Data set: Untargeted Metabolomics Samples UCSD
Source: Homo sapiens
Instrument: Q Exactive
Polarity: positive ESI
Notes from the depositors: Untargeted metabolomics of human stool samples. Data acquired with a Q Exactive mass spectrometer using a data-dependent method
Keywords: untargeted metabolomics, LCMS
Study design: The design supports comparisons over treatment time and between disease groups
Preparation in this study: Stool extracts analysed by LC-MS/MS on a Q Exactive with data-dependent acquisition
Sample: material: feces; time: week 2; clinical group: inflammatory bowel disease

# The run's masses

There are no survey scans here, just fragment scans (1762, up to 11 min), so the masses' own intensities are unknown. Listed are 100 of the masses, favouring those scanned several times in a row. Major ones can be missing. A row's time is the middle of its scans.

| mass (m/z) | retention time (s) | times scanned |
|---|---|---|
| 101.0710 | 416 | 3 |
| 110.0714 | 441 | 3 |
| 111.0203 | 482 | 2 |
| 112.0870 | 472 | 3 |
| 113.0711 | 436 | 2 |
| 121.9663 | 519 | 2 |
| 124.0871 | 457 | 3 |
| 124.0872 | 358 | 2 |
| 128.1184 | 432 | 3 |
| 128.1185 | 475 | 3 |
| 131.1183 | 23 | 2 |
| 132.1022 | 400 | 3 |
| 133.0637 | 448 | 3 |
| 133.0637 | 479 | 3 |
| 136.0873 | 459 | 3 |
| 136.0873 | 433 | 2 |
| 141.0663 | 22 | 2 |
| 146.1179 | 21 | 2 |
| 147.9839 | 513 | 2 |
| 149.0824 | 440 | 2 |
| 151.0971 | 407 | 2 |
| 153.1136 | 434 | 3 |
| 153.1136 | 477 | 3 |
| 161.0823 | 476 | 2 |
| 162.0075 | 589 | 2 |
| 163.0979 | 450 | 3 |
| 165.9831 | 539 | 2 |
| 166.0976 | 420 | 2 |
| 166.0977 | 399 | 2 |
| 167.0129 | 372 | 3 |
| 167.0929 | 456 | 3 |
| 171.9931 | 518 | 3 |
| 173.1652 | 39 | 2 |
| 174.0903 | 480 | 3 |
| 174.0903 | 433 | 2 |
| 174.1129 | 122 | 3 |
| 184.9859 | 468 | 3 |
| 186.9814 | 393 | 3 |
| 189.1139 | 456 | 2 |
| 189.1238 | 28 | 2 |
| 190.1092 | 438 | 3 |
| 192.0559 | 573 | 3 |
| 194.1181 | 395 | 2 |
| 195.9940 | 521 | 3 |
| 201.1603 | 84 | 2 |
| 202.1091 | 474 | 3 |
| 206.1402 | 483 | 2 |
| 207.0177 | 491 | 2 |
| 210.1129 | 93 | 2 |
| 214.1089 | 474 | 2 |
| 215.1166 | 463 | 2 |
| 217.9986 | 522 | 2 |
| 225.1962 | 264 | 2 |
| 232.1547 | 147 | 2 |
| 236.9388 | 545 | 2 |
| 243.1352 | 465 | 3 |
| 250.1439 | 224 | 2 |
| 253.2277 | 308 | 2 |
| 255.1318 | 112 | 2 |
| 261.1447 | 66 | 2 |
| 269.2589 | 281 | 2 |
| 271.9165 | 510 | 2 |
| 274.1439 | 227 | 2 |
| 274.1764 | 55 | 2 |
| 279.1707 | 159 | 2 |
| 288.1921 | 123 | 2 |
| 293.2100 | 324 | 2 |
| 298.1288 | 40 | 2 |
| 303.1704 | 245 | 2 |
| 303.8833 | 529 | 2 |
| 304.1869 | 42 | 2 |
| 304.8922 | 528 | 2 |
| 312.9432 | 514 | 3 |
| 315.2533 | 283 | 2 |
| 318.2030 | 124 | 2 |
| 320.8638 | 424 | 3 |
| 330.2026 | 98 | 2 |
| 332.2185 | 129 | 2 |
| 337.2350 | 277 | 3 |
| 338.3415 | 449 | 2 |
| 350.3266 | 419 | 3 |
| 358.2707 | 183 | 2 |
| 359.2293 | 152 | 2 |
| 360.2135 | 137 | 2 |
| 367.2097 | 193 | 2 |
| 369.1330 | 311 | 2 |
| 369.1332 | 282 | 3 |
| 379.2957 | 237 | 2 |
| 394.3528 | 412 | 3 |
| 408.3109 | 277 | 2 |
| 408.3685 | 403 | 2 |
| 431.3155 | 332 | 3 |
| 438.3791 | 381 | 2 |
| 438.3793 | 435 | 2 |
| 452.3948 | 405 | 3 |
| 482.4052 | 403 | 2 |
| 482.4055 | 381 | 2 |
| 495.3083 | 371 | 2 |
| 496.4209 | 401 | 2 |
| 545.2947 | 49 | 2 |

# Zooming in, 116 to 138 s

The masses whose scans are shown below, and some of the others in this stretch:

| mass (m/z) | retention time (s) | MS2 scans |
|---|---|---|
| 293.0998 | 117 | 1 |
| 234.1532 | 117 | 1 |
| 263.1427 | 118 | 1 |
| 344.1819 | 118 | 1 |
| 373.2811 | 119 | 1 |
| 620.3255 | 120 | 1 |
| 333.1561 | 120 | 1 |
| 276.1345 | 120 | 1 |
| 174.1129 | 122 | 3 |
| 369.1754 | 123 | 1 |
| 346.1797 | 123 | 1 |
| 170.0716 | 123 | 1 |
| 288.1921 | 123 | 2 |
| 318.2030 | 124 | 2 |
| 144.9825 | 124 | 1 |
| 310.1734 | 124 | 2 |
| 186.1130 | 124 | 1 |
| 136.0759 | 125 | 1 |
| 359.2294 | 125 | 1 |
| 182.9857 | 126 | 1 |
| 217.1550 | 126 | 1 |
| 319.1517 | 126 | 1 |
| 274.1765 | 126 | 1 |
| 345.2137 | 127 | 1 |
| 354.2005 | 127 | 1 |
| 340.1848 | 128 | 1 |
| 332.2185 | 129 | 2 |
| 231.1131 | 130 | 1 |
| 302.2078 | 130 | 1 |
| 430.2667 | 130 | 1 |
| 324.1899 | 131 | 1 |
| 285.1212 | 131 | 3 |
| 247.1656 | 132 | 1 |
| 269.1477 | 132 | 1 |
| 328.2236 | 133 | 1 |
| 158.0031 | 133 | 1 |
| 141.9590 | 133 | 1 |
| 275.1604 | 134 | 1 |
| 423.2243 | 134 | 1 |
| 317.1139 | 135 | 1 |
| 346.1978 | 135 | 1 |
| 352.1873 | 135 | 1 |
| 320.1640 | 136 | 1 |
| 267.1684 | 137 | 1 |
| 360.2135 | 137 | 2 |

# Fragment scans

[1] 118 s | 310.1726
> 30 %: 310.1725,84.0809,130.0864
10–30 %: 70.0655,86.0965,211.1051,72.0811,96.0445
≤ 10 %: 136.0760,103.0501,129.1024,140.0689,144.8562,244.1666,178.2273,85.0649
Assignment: Ion C13H25N3NaO4+, likely [M+Na]+ of C13H25N3O4; structure open. This ion alone may not settle the call.
Peak formulas, by exact mass:
70.0655 C4H8N+
72.0811 C4H10N+
84.0809 C5H10N+
85.0649 C5H9O+
86.0965 C5H12N+
96.0445 C5H6NO+
103.0501 C3H7N2O2+
129.1024 C6H13N2O+
130.0864 C6H12NO2+
136.0760 C8H10NO+
140.0689 C5H11NNaO2+
211.1051 C8H16N2NaO3+ (C5H9NO lost)
244.1666 C11H22N3O3+ (C2H3NaO lost)
310.1725 precursor

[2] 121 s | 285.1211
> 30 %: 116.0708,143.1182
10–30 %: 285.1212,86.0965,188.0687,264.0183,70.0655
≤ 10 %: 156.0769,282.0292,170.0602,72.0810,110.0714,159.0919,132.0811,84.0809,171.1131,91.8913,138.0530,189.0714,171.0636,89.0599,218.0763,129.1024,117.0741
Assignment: Ion C14H18N2NaO3+, likely [M+Na]+ of C14H18N2O3; structure open.
Possible structures for C14H18N2O3 [M+Na]+ (probability):
Prolylyphenylalanine, O=C(O)C(Cc1ccccc1)NC(=O)C1CCCN1 (20%)
none of these (80%)
Peak formulas, by exact mass:
70.0655 C4H8N+
72.0810 C4H10N+
86.0965 C5H12N+
116.0708 C5H10NO2+
132.0811 C9H10N+
143.1182 C7H15N2O+
159.0919 C10H11N2+
170.0602 C11H8NO+
188.0687 C9H11NNaO2+ (C5H7NO lost)
285.1212 precursor

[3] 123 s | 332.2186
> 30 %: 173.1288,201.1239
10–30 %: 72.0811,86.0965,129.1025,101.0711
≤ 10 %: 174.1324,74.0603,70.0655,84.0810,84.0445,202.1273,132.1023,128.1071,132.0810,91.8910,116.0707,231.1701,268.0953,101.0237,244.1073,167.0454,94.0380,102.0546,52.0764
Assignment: Ion C15H30N3O5+, likely [M+H]+ of C15H29N3O5; structure open.
Possible structures for C15H29N3O5 [M+H]+ (probability):
Thr-Val-Leu, CC(C)CC(NC(=O)C(NC(=O)C(N)C(C)O)C(C)C)C(=O)O (20%)
Thr-Val-Ile, CCC(C)C(NC(=O)C(NC(=O)C(N)C(C)O)C(C)C)C(=O)O (14%)
none of these (66%)
Peak formulas, by exact mass:
70.0655 C4H8N+
72.0811 C4H10N+
74.0603 C3H8NO+
84.0445 C4H6NO+
84.0810 C5H10N+
86.0965 C5H12N+
101.0711 C4H9N2O+
116.0707 C5H10NO2+
128.1071 C7H14NO+
129.1025 C6H13N2O+
132.0810 C9H10N+
132.1023 C6H14NO2+
173.1288 C8H17N2O2+
201.1239 C9H17N2O3+

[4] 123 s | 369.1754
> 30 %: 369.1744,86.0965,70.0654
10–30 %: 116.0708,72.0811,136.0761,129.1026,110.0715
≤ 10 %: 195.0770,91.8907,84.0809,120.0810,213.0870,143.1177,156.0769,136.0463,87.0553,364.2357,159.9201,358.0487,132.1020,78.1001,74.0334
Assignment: Tentative composition C14H26N4NaO6+. A better scan would help confirm this.
Peak formulas, by exact mass:
70.0654 C4H8N+
72.0811 C4H10N+
84.0809 C5H10N+
86.0965 C5H12N+
87.0553 C3H7N2O+
110.0715 C5H8N3+
116.0708 C5H10NO2+
120.0810 C8H10N+
129.1026 C6H13N2O+
132.1020 C6H14NO2+
136.0761 C8H10NO+
143.1177 C7H15N2O+
156.0769 C6H10N3O2+
195.0770 C9H11N2O3+
213.0870 C9H13N2O4+
369.1744 precursor

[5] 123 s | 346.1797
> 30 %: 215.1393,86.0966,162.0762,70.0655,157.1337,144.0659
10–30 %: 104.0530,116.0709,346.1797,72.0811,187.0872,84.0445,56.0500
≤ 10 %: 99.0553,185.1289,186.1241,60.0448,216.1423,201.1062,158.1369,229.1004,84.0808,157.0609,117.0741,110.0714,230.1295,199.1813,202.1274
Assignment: Ion C15H28N3O4S+, likely [M+H]+ of C15H27N3O4S; structure open.
Possible structures for C15H27N3O4S [M+H]+ (probability):
Met-Pro-Val, CSCCC(N)C(=O)N1CCCC1C(=O)NC(C(=O)O)C(C)C (32%)
none of these (68%)
Peak formulas, by exact mass:
56.0500 C3H6N+
60.0448 C2H6NO+
70.0655 C4H8N+
72.0811 C4H10N+
84.0445 C4H6NO+
84.0808 C5H10N+
86.0966 C5H12N+
99.0553 C4H7N2O+
104.0530 C4H10NS+
110.0714 C5H8N3+
116.0709 C5H10NO2+
144.0659 C6H10NO3+
157.0609 C6H9N2O3+
157.1337 C8H17N2O+
162.0762 C6H12NO4+
185.1289 C9H17N2O2+
186.1241 C8H16N3O2+
187.0872 C11H11N2O+
199.1813 C11H23N2O+
201.1062 C9H17N2OS+
215.1393 C10H19N2O3+
229.1004 C10H17N2O2S+
230.1295 C13H16N3O+
346.1797 precursor

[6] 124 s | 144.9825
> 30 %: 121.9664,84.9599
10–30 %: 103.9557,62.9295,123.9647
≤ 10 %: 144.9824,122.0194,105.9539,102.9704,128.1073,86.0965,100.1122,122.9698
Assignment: Reads as inorganic or metal-containing ion.

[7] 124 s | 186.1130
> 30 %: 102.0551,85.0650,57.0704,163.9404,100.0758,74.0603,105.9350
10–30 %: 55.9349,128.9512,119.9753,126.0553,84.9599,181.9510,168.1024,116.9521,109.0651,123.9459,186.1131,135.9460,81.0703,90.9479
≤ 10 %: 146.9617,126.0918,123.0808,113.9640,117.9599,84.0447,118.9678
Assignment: Ion C9H16NO3+, likely [M+H]+ of C9H15NO3; structure open. Class: Carboxylic acids and derivatives.
Possible structures for C9H15NO3 [M+H]+ (probability):
N-[(3S)-2-oxooxolan-3-yl]pentanamide, CCCCC(=O)NC1CCOC1=O (34%)
N-isovaleryl-homoserine lactone, CC(C)CC(=O)NC1CCOC1=O (25%)
2-methyl-N-[(3S)-2-oxooxolan-3-yl]butanamide, CCC(C)C(=O)NC1CCOC1=O (in silico) (3%)
none of these (38%)
Peak formulas, by exact mass:
57.0704 C4H9+
74.0603 C3H8NO+
81.0703 C6H9+
84.0447 C4H6NO+
85.0650 C5H9O+
100.0758 C5H10NO+ (C4H6O2 lost)
102.0551 C4H8NO2+ (C5H8O lost)
109.0651 C7H9O+ (C2H7NO2 lost)
123.0808 C8H11O+ (CH5NO2 lost)
126.0553 C6H8NO2+ (C3H8O lost)
126.0918 C7H12NO+ (C2H4O2 lost)
168.1024 C9H14NO2+ (H2O lost)
186.1131 precursor

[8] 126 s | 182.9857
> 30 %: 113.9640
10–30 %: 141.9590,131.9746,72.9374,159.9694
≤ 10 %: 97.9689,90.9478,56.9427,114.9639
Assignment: Reads as inorganic or metal-containing ion.

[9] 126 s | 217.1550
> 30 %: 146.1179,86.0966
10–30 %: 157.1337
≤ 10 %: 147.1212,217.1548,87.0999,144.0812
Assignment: Ion C10H21N2O3+, likely [M+H]+ of C10H20N2O3; structure open. Class: Carboxylic acids and derivatives.
Peak formulas, by exact mass:
86.0966 C5H12N+
146.1179 C7H16NO2+ (C3H5NO lost)
157.1337 C8H17N2O+ (C2H4O2 lost)
217.1548 precursor

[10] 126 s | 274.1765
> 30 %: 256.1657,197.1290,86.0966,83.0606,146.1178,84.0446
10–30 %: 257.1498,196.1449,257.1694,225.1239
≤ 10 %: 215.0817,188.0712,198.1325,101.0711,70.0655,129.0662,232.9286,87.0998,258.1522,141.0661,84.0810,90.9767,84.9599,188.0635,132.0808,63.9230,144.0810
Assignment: Ion C12H24N3O4+, likely [M+H]+ of C12H23N3O4; structure open. Class: Carboxylic acids and derivatives.
Possible structures for C12H23N3O4 [M+H]+ (probability):
COC(=O)C(CC(C)C)NC(=O)C(N)CCC(N)=O (in silico) (18%)
none of these (82%)
Peak formulas, by exact mass:
70.0655 C4H8N+
83.0606 C4H7N2+
84.0446 C4H6NO+
86.0966 C5H12N+
101.0711 C4H9N2O+
129.0662 C5H9N2O2+
146.1178 C7H16NO2+
196.1449 C10H18N3O+ (C2H6O3 lost)
197.1290 C10H17N2O2+ (C2H7NO2 lost)
225.1239 C11H17N2O3+
256.1657 C12H22N3O3+ (H2O lost)
257.1498 C12H21N2O4+ (NH3 lost)

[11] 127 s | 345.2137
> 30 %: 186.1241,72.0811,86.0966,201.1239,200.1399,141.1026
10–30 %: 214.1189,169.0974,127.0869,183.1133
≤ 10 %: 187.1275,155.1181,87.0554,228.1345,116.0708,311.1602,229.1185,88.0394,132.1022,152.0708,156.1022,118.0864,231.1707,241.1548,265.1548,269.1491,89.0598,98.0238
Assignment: Ion C15H29N4O5+, likely [M+H]+ of C15H28N4O5; structure open.
Peak formulas, by exact mass:
72.0811 C4H10N+
86.0966 C5H12N+
87.0554 C3H7N2O+
88.0394 C3H6NO2+
116.0708 C5H10NO2+
118.0864 C5H12NO2+
127.0869 C6H11N2O+
132.1022 C6H14NO2+
141.1026 C7H13N2O+
152.0708 C8H10NO2+
155.1181 C8H15N2O+
156.1022 C8H14NO2+
169.0974 C8H13N2O2+
183.1133 C9H15N2O2+
186.1241 C8H16N3O2+
200.1399 C9H18N3O2+
201.1239 C9H17N2O3+
214.1189 C9H16N3O3+
228.1345 C10H18N3O3+
229.1185 C10H17N2O4+
231.1707 C11H23N2O3+

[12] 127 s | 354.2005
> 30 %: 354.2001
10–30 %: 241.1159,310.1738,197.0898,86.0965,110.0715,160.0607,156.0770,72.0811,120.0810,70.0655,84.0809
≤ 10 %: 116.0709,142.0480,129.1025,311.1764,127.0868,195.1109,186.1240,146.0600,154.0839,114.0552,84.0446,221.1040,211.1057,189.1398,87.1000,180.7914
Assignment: Appears at about the same time as scan 3, and together they fit one molecule, C15H29N3O5, as [M+H]+ there and [M+Na]+ here. That would make the ion C15H29N3NaO5+.
Peak formulas, by exact mass:
70.0655 C4H8N+
72.0811 C4H10N+
84.0446 C4H6NO+
84.0809 C5H10N+
86.0965 C5H12N+
110.0715 C5H8N3+
114.0552 C5H8NO2+
116.0709 C5H10NO2+
120.0810 C8H10N+
127.0868 C6H11N2O+
129.1025 C6H13N2O+
142.0480 C4H9NNaO3+
146.0600 C9H8NO+
154.0839 C6H13NNaO2+
156.0770 C6H10N3O2+
160.0607 C6H10NO4+
186.1240 C8H16N3O2+
189.1398 C12H17N2+
195.1109 C8H16N2NaO2+
197.0898 C7H14N2NaO3+
211.1057 C8H16N2NaO3+
241.1159 C9H18N2NaO4+
310.1738 C13H25N3NaO4+ (C2H4O lost)
354.2001 precursor

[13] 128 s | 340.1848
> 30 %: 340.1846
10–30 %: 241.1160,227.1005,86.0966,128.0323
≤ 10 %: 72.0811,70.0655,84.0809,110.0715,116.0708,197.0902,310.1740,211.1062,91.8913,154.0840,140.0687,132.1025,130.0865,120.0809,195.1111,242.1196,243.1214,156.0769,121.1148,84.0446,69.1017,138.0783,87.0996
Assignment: Ion C14H27N3NaO5+, likely [M+Na]+ of C14H27N3O5; structure open.
Peak formulas, by exact mass:
70.0655 C4H8N+
72.0811 C4H10N+
84.0446 C4H6NO+
84.0809 C5H10N+
86.0966 C5H12N+
110.0715 C5H8N3+
116.0708 C5H10NO2+
120.0809 C8H10N+
128.0323 C3H7NNaO3+
130.0865 C6H12NO2+
132.1025 C6H14NO2+
140.0687 C5H11NNaO2+
154.0840 C6H13NNaO2+
156.0769 C6H10N3O2+
195.1111 C8H16N2NaO2+
197.0902 C7H14N2NaO3+
211.1062 C8H16N2NaO3+
227.1005 C8H16N2NaO4+
241.1160 C9H18N2NaO4+ (C5H9NO lost)
310.1740 C13H25N3NaO4+ (CH2O lost)
340.1846 precursor

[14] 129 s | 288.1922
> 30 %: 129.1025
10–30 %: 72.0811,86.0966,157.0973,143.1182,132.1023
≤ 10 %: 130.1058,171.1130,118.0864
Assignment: Elutes with scan 1, and together they fit one molecule, C13H25N3O4, as [M+Na]+ there and [M+H]+ here. The ion is then C13H26N3O4+.
Possible structures for C13H25N3O4 [M+H]+ (probability):
Gly-Val-Leu, CC(C)CC(NC(=O)C(NC(=O)CN)C(C)C)C(=O)O (32%)
Gly-Val-Ile, CCC(C)C(NC(=O)C(NC(=O)CN)C(C)C)C(=O)O (7%)
none of these (61%)
Peak formulas, by exact mass:
72.0811 C4H10N+
86.0966 C5H12N+
129.1025 C6H13N2O+
132.1023 C6H14NO2+
143.1182 C7H15N2O+
157.0973 C7H13N2O2+

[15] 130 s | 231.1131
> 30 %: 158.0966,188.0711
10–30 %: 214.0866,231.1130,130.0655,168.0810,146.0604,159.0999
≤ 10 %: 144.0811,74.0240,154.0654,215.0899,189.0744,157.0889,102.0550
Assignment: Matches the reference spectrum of Tetrahydroharman-3-carboxylic acid. Formula C13H14N2O2, ion [M+H]+, structure CC1NC(C(=O)O)Cc2c1[nH]c1ccccc21. (Alkaloids and derivatives / Harmala alkaloids).
Peak formulas, by exact mass:
74.0240 C2H4NO2+
102.0550 C4H8NO2+
130.0655 C9H8N+ indolylmethyl (quinolinium)
144.0811 C10H10N+ (C3H5NO2 lost)
146.0604 C9H8NO+ (C4H7NO lost)
154.0654 C11H8N+ (C2H7NO2 lost)
158.0966 C11H12N+ (C2H3NO2 lost)
168.0810 C12H10N+ (CH5NO2 lost)
188.0711 C11H10NO2+ (C2H5N lost)
214.0866 C13H12NO2+ (NH3 lost)
231.1130 precursor

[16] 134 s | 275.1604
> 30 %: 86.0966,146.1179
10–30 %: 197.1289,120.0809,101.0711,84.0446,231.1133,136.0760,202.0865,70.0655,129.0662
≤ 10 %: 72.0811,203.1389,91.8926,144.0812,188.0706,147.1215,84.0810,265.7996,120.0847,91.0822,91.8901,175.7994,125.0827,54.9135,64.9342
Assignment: Ion C12H23N2O5+, likely [M+H]+ of C12H22N2O5; structure open. Class: Carboxylic acids and derivatives.
Peak formulas, by exact mass:
70.0655 C4H8N+
72.0811 C4H10N+
84.0446 C4H6NO+
84.0810 C5H10N+
86.0966 C5H12N+
101.0711 C4H9N2O+
120.0809 C8H10N+
129.0662 C5H9N2O2+
136.0760 C8H10NO+
144.0812 C10H10N+
146.1179 C7H16NO2+
197.1289 C10H17N2O2+ (C2H6O3 lost)
203.1389 C9H19N2O3+ (C3H4O2 lost)

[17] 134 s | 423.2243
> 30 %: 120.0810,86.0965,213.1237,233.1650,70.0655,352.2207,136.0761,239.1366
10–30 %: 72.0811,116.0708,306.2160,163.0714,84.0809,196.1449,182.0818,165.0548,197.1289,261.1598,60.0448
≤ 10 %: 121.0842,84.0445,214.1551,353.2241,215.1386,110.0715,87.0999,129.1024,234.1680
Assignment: Ion C20H31N4O6+, likely [M+H]+ of C20H30N4O6; structure open.
Peak formulas, by exact mass:
60.0448 C2H6NO+
70.0655 C4H8N+
72.0811 C4H10N+
84.0445 C4H6NO+
84.0809 C5H10N+
86.0965 C5H12N+
110.0715 C5H8N3+
116.0708 C5H10NO2+
120.0810 C8H10N+
129.1024 C6H13N2O+
136.0761 C8H10NO+
163.0714 C5H11N2O4+
165.0548 C9H9O3+
182.0818 C9H12NO3+
196.1449 C10H18N3O+
197.1289 C10H17N2O2+
213.1237 C10H17N2O3+
214.1551 C10H20N3O2+
215.1386 C10H19N2O3+
233.1650 C14H21N2O+
261.1598 C15H21N2O2+

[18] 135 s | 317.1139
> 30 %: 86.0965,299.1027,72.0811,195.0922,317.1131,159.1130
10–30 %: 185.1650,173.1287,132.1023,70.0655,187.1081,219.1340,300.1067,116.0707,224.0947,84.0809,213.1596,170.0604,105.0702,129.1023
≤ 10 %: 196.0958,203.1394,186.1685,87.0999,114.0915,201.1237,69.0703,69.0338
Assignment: Tentative composition C16H17N2O5+.
Possible structures for C16H16N2O5 [M+H]+ (probability):
O=C(O)C(O)C(O)CC(O)c1nccc2c1[nH]c1ccccc12 (in silico) (13%)
none of these (87%)
Peak formulas, by exact mass:
69.0338 C4H5O+
69.0703 C5H9+
70.0655 C4H8N+
72.0811 C4H10N+
84.0809 C5H10N+
105.0702 C8H9+
114.0915 C6H12NO+
116.0707 C5H10NO2+
170.0604 C11H8NO+
195.0922 C13H11N2+
224.0947 C14H12N2O+•
299.1027 C16H15N2O4+ (H2O lost)
317.1131 precursor

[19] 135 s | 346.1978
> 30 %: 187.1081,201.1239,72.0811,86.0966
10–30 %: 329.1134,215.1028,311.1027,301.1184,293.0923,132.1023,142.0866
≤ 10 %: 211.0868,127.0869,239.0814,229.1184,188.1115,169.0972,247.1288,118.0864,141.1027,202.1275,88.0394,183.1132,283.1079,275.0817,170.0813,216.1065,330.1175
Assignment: Ion C15H28N3O6+, likely [M+H]+ of C15H27N3O6; structure open. Class: Polypeptides.
Possible structures for C15H27N3O6 [M+H]+ (probability):
Val-Asp-Ile, CCC(C)C(NC(=O)C(CC(=O)O)NC(=O)C(N)C(C)C)C(=O)O (9%)
Val-Asp-Leu, CC(C)CC(NC(=O)C(CC(=O)O)NC(=O)C(N)C(C)C)C(=O)O (7%)
none of these (84%)
Peak formulas, by exact mass:
72.0811 C4H10N+
86.0966 C5H12N+
88.0394 C3H6NO2+
118.0864 C5H12NO2+
127.0869 C6H11N2O+
132.1023 C6H14NO2+
141.1027 C7H13N2O+
142.0866 C7H12NO2+
169.0972 C8H13N2O2+
187.1081 C8H15N2O3+
201.1239 C9H17N2O3+
215.1028 C9H15N2O4+
229.1184 C10H17N2O4+
247.1288 C10H19N2O5+ (C5H9NO lost)

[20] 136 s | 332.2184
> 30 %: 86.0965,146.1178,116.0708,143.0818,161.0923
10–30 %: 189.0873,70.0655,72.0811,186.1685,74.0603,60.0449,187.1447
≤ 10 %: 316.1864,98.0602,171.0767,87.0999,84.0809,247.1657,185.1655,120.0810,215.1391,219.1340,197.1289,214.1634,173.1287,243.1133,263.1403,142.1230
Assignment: Ion C15H30N3O5+, likely [M+H]+ of C15H29N3O5; structure open.
Peak formulas, by exact mass:
60.0449 C2H6NO+
70.0655 C4H8N+
72.0811 C4H10N+
74.0603 C3H8NO+
84.0809 C5H10N+
86.0965 C5H12N+
98.0602 C5H8NO+
116.0708 C5H10NO2+
120.0810 C8H10N+
143.0818 C6H11N2O2+
146.1178 C7H16NO2+
161.0923 C6H13N2O3+
171.0767 C7H11N2O3+
173.1287 C8H17N2O2+
185.1655 C10H21N2O+
187.1447 C9H19N2O2+
189.0873 C7H13N2O4+
197.1289 C10H17N2O2+
215.1391 C10H19N2O3+
219.1340 C9H19N2O4+
247.1657 C11H23N2O4+ (C4H7NO lost)
316.1864 C14H26N3O5+ (CH4 lost)

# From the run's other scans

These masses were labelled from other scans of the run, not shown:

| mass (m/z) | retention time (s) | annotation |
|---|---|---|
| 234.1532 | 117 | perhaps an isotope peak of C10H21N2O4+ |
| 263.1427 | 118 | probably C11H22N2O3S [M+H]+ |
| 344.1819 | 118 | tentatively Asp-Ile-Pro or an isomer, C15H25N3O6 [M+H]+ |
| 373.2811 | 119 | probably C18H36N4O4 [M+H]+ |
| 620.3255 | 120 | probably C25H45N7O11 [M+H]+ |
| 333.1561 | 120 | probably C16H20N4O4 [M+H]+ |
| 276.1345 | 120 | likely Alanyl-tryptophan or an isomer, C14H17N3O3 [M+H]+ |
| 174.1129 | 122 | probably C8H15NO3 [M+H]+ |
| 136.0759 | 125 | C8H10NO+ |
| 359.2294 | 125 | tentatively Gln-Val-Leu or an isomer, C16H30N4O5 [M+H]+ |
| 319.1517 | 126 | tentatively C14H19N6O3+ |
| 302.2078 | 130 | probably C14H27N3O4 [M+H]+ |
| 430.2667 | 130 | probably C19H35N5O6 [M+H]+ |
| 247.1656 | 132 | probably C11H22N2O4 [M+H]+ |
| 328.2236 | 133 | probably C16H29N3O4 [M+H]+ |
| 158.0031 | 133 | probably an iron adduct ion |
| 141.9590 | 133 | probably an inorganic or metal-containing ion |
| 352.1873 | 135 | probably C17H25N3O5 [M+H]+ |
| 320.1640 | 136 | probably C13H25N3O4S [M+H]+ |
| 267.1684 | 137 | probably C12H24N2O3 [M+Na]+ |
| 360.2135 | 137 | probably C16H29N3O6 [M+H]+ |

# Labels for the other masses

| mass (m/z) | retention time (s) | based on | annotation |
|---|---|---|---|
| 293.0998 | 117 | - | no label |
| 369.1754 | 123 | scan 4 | tentatively C14H26N4NaO6+ |
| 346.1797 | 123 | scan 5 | probably C15H27N3O4S [M+H]+ |
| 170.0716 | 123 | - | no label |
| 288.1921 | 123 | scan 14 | probably C13H25N3O4 [M+H]+ |
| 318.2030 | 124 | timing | probably [M+H]+ of the molecule that gives 340.1848 (C14H27N3O5) |
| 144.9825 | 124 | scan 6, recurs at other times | probably an inorganic or metal-containing ion (perhaps background, or a peak's tail) |
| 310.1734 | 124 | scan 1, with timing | probably [M+Na]+ of the molecule that gives 288.1921 (C13H25N3O4) |
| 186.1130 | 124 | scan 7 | probably C9H15NO3 [M+H]+ |
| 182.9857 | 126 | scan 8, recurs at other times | probably an inorganic or metal-containing ion (perhaps background, or a peak's tail) |
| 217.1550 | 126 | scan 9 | probably C10H20N2O3 [M+H]+ |
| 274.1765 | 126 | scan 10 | probably C12H23N3O4 [M+H]+ |
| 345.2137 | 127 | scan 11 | probably C15H28N4O5 [M+H]+ |
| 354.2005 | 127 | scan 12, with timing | probably [M+Na]+ of the molecule that gives 332.2185 (C15H29N3O5) |
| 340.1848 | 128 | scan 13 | probably C14H27N3O5 [M+Na]+ |
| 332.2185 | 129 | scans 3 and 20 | probably C15H29N3O5 [M+H]+ |
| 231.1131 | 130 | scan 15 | putatively Tetrahydroharman-3-carboxylic acid, C13H14N2O2 [M+H]+ |
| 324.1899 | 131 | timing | probably [M+Na]+ of the molecule that gives 302.2078 (C14H27N3O4) |
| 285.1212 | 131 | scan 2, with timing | probably C14H18N2O3 [M+Na]+, though it may just be [M+K]+ of the molecule that gives 247.1656 (C11H22N2O4) |
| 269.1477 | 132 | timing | probably [M+Na]+ of the molecule that gives 247.1656 (C11H22N2O4) |
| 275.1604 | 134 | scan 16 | probably C12H22N2O5 [M+H]+ |
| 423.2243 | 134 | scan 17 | probably C20H30N4O6 [M+H]+ |
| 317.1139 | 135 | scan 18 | tentatively C16H17N2O5+ |
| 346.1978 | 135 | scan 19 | probably C15H27N3O6 [M+H]+ |

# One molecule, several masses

- At 123 s, 2 masses probably come from one molecule, C13H25N3O4: 288.1921 [M+H]+ and 310.1734 [M+Na]+.
- At 128 s, 2 masses probably come from one molecule, C14H27N3O5: 340.1848 [M+Na]+ and 318.2030 [M+H]+.
- At 129 s, 2 masses probably come from one molecule, C15H29N3O5: 332.2185 [M+H]+ and 354.2005 [M+Na]+.
- At 130 s, 2 masses probably come from one molecule, C14H27N3O4: 302.2078 [M+H]+ and 324.1899 [M+Na]+.
- At 132 s, 2 masses probably come from one molecule, C11H22N2O4: 247.1656 [M+H]+ and 269.1477 [M+Na]+.